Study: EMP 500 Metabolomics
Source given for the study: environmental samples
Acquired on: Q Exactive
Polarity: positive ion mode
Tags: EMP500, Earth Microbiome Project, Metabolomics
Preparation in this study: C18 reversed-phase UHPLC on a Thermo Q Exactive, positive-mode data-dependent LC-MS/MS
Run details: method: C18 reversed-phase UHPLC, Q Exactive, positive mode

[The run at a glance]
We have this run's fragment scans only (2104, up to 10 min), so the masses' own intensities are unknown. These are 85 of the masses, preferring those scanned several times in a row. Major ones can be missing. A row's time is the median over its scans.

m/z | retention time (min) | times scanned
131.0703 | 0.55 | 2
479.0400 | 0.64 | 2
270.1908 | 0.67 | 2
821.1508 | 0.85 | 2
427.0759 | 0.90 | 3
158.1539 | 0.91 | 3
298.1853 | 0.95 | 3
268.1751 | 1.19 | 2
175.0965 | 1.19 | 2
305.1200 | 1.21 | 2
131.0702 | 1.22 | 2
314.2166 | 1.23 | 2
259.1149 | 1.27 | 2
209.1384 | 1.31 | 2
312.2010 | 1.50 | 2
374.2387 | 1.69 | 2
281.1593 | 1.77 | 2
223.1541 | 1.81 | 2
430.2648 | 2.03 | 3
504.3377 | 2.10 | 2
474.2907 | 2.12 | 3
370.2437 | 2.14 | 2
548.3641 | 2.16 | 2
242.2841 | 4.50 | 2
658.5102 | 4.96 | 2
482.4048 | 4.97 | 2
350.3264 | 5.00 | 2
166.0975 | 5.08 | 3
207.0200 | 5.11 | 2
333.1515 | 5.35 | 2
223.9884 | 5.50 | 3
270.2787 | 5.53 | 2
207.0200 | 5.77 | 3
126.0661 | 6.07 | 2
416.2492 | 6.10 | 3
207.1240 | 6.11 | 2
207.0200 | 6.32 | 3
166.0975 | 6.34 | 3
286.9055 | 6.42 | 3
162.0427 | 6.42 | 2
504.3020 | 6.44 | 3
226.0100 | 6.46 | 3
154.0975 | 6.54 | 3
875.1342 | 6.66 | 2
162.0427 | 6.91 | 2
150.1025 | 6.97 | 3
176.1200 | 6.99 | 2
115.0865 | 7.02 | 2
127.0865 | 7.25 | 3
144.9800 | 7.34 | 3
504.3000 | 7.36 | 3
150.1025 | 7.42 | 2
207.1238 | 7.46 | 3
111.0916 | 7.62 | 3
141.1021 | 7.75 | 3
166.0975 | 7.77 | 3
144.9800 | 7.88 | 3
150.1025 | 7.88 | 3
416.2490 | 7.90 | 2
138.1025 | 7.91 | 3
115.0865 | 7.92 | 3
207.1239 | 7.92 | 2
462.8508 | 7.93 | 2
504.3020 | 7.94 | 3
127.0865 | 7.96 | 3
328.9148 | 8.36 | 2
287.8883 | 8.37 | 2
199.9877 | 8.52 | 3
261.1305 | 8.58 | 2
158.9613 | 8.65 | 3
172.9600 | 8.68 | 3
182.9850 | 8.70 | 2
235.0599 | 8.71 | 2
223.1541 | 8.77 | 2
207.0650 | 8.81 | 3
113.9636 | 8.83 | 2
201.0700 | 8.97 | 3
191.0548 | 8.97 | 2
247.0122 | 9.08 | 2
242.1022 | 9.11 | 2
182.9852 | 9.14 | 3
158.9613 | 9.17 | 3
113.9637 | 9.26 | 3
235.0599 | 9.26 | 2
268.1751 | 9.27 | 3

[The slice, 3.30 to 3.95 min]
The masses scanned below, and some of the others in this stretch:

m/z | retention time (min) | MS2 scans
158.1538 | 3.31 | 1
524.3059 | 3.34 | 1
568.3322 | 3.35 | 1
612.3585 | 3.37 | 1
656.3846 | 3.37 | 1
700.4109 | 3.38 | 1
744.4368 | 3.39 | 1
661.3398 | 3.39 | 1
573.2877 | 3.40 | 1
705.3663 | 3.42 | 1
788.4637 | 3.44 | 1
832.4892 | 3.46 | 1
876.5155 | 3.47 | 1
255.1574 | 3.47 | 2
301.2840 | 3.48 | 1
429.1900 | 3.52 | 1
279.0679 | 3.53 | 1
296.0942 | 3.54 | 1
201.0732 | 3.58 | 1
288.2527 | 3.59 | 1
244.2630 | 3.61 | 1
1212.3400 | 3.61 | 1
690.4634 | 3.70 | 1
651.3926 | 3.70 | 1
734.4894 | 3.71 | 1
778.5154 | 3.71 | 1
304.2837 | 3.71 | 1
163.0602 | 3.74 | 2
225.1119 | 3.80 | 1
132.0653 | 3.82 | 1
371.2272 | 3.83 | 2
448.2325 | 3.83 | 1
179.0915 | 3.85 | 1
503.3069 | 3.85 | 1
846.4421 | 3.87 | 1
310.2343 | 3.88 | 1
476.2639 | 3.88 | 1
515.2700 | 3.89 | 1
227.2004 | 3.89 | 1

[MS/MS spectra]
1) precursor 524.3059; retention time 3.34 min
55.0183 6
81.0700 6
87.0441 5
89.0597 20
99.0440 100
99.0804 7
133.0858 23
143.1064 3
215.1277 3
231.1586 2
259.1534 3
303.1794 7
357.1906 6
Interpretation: Ion C24H46NO11+, likely [M+NH4]+ of C24H42O11; structure open. Estimated probability 0.98. Class: Organooxygen compounds.

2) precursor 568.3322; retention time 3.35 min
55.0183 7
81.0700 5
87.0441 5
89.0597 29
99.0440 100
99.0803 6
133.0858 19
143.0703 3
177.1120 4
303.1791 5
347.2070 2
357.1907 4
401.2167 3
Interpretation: Ion C26H50NO12+, likely [M+NH4]+ of C26H46O12; structure open. Estimated probability 0.98.

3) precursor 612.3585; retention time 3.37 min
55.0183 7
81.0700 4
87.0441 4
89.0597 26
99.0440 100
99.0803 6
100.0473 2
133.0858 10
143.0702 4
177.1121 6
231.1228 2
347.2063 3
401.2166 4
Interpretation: Assigned product ions: 99.0803 C6H11O+, 99.0440 C5H7O2+, 89.0597 C4H9O2+, 55.0183 C3H3O+. Ion C28H54NO13+, likely [M+NH4]+ of C28H50O13; structure open. Estimated probability 0.98.

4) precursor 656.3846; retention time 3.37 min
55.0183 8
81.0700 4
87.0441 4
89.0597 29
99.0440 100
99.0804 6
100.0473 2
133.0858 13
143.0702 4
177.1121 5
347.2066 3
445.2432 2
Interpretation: Ion C30H58NO14+, likely [M+NH4]+ of C30H54O14; structure open. Estimated probability 0.99.

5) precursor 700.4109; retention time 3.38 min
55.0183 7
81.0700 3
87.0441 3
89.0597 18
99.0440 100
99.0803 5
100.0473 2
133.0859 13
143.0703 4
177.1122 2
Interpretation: Ion C32H62NO15+, likely [M+NH4]+ of C32H58O15; structure open. Estimated probability 0.99.

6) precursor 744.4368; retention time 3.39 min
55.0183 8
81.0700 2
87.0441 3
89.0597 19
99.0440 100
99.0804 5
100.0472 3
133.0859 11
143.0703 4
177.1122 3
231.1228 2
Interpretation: Ion C34H66NO16+, likely [M+NH4]+ of C34H62O16; structure open. Estimated probability 0.99.

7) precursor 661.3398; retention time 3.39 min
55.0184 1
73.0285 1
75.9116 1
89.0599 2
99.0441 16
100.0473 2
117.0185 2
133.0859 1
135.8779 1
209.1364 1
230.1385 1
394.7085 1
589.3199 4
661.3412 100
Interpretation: Elutes with scan 4, and together they fit one molecule, C30H54O14, as [M+NH4]+ there and [M+Na]+ here. So this ion is probably C30H54NaO14+.

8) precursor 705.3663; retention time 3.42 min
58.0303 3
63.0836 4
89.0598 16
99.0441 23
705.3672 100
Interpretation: Appears at about the same time as scan 5, and the two masses fit one molecule, C32H58O15, as [M+NH4]+ there and [M+Na]+ here. So this ion is probably C32H58NaO15+.

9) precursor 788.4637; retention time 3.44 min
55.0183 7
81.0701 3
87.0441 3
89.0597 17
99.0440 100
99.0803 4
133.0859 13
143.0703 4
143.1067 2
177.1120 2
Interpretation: Ion C36H70NO17+, likely [M+NH4]+ of C36H66O17; structure open. Estimated probability 0.95.

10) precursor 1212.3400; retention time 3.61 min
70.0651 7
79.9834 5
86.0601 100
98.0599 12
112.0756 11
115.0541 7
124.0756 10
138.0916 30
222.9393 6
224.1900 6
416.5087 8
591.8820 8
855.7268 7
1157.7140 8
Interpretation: Low-mass fragments fit 138.0916 C8H12NO+, 124.0756 C7H10NO+, 112.0756 C6H10NO+, 98.0599 C5H8NO+, 86.0601 C4H8NO+.

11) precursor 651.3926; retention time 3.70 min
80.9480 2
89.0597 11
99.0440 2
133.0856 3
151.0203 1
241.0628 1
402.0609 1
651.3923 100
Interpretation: [M+Na]+ of C30H60O13; best candidate, uncertain: CCCCCCCC(=O)OCCOCCOCCOCCOCCOCCOCCOCCOCCOCCOCCO. Estimated probability 0.68. Class: Fatty Acyls. Another ion of the same compound would help confirm this.

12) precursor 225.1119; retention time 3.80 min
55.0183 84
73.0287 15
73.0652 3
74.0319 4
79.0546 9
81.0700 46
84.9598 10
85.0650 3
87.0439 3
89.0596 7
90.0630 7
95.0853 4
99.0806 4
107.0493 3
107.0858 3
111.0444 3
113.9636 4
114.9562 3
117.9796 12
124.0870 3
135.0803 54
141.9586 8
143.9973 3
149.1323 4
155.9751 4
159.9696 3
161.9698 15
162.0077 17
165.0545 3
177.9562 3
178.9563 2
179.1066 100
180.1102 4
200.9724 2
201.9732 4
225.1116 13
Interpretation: Composition C12H17O4+; not identified further. Estimated probability 0.98.

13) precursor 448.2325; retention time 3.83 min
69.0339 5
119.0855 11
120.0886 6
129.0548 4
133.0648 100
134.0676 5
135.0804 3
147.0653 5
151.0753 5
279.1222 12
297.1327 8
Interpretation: Ion C24H34NO7+, likely [M+NH4]+ of C24H30O7; structure open. Estimated probability 0.77.

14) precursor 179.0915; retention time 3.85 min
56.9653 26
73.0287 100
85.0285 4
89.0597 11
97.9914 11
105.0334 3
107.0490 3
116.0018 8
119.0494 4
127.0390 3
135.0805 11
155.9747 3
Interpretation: Ion formula probably C7H15O5+. Estimated probability 0.63.
Chance of each structure for C7H14O5 [M+H]+:
  2-[2-(2-hydroxyethoxy)ethoxy]ethyl formate, O=COCCOCCOCCO, p=0.40
  other, p=0.60

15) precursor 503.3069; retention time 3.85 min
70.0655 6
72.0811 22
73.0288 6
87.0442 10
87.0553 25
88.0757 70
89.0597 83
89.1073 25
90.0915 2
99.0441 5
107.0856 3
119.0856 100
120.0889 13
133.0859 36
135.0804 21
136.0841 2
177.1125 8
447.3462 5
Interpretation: Likely undecaethylene glycol, OCCOCCOCCOCCOCCOCCOCCOCCOCCOCCOCCO (C22H46O12, [M+H]+). Estimated probability 0.83.
Chance of each structure for C22H46O12 [M+H]+:
  undecaethylene glycol, OCCOCCOCCOCCOCCOCCOCCOCCOCCOCCOCCO, p=0.83
  other, p=0.17

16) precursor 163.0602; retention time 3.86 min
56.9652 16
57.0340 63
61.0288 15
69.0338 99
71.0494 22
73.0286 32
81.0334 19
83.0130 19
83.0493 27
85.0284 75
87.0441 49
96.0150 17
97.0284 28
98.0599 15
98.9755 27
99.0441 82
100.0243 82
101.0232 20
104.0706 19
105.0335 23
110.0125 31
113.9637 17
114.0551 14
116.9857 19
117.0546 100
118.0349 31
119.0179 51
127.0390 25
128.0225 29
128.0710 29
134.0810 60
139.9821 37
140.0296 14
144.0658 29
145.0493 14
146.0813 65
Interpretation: Ion formula probably C6H11O5+. Estimated probability 0.87.

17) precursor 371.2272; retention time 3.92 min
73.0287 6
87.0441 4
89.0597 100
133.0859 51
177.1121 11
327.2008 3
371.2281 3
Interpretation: Likely Octaethylene glycol, OCCOCCOCCOCCOCCOCCOCCOCCO (C16H34O9, [M+H]+). Estimated probability 0.73.
Chance of each structure for C16H34O9 [M+H]+:
  Octaethylene glycol, OCCOCCOCCOCCOCCOCCOCCOCCO, p=0.73
  other, p=0.27

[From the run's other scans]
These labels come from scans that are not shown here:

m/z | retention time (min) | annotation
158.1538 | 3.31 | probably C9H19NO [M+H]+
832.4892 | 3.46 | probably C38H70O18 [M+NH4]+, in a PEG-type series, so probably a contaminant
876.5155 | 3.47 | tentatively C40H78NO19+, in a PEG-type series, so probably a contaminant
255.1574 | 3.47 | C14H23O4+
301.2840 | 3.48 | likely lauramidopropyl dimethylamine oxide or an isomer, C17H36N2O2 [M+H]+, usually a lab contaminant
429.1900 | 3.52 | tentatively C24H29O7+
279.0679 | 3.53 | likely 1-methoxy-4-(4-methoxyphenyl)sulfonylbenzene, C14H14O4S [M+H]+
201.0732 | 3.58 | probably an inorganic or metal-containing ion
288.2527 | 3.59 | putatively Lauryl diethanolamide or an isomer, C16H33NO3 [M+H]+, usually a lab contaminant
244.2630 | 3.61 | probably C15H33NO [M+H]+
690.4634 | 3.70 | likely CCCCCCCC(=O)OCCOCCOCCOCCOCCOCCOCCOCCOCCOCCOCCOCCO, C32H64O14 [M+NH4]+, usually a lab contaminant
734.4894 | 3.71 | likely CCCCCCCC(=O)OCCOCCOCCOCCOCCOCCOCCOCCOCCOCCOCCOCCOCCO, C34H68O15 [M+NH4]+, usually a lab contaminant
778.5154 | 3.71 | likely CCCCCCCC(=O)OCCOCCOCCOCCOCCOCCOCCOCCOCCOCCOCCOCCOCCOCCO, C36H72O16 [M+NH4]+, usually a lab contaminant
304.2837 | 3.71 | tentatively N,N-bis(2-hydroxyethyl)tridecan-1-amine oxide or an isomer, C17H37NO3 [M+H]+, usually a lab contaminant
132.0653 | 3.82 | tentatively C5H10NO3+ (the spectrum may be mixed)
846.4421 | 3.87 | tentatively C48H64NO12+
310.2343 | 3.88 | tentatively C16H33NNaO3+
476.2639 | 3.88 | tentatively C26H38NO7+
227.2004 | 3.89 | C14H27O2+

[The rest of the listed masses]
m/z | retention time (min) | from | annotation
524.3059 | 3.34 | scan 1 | probably C24H42O11 [M+NH4]+, in a PEG-type series, so probably a contaminant
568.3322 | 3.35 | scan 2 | probably C26H46O12 [M+NH4]+, in a PEG-type series, so probably a contaminant
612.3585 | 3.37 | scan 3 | probably C28H50O13 [M+NH4]+, in a PEG-type series, so probably a contaminant
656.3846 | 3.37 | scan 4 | probably C30H54O14 [M+NH4]+, in a PEG-type series, so probably a contaminant
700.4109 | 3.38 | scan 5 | probably C32H58O15 [M+NH4]+, in a PEG-type series, so probably a contaminant
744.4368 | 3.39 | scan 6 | probably C34H62O16 [M+NH4]+, in a PEG-type series, so probably a contaminant
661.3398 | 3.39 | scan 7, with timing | probably [M+Na]+ of the molecule that gives 656.3846 (C30H54O14), in a PEG-type series, so probably a contaminant
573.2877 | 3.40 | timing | probably [M+Na]+ of the molecule that gives 568.3322 (C26H46O12), in a PEG-type series, so probably a contaminant
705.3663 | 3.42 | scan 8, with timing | probably [M+Na]+ of the molecule that gives 700.4109 (C32H58O15), in a PEG-type series, so probably a contaminant
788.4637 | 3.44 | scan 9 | probably C36H66O17 [M+NH4]+, in a PEG-type series, so probably a contaminant
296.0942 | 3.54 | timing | probably [M+NH4]+ of the molecule that gives 279.0679 (likely 1-methoxy-4-(4-methoxyphenyl)sulfonylbenzene)
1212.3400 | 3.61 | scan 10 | unknown
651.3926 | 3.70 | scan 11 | tentatively CCCCCCCC(=O)OCCOCCOCCOCCOCCOCCOCCOCCOCCOCCOCCO, C30H60O13 [M+Na]+, usually a lab contaminant
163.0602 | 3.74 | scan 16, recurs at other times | tentatively C6H11O5+ (perhaps background, or a peak's tail)
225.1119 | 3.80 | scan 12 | C12H17O4+
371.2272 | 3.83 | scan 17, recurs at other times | likely Octaethylene glycol, C16H34O9 [M+H]+, usually a lab contaminant (perhaps background, or a peak's tail)
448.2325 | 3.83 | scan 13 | probably C24H30O7 [M+NH4]+
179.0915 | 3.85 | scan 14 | tentatively C7H15O5+
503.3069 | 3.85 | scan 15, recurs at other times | likely undecaethylene glycol, C22H46O12 [M+H]+, usually a lab contaminant (perhaps background, or a peak's tail)
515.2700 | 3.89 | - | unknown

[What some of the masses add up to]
- At 3.35 min, 2 masses probably come from one molecule, C26H46O12, in a PEG-type series, so probably a contaminant: 568.3322 [M+NH4]+ and 573.2877 [M+Na]+.
- At 3.37 min, 2 masses probably come from one molecule, C30H54O14, in a PEG-type series, so probably a contaminant: 656.3846 [M+NH4]+ and 661.3398 [M+Na]+.
- At 3.38 min, 2 masses probably come from one molecule, C32H58O15, in a PEG-type series, so probably a contaminant: 700.4109 [M+NH4]+ and 705.3663 [M+Na]+.
- At 3.53 min, 2 masses probably come from one molecule, likely 1-methoxy-4-(4-methoxyphenyl)sulfonylbenzene (C14H14O4S): 279.0679 [M+H]+ and 296.0942 [M+NH4]+.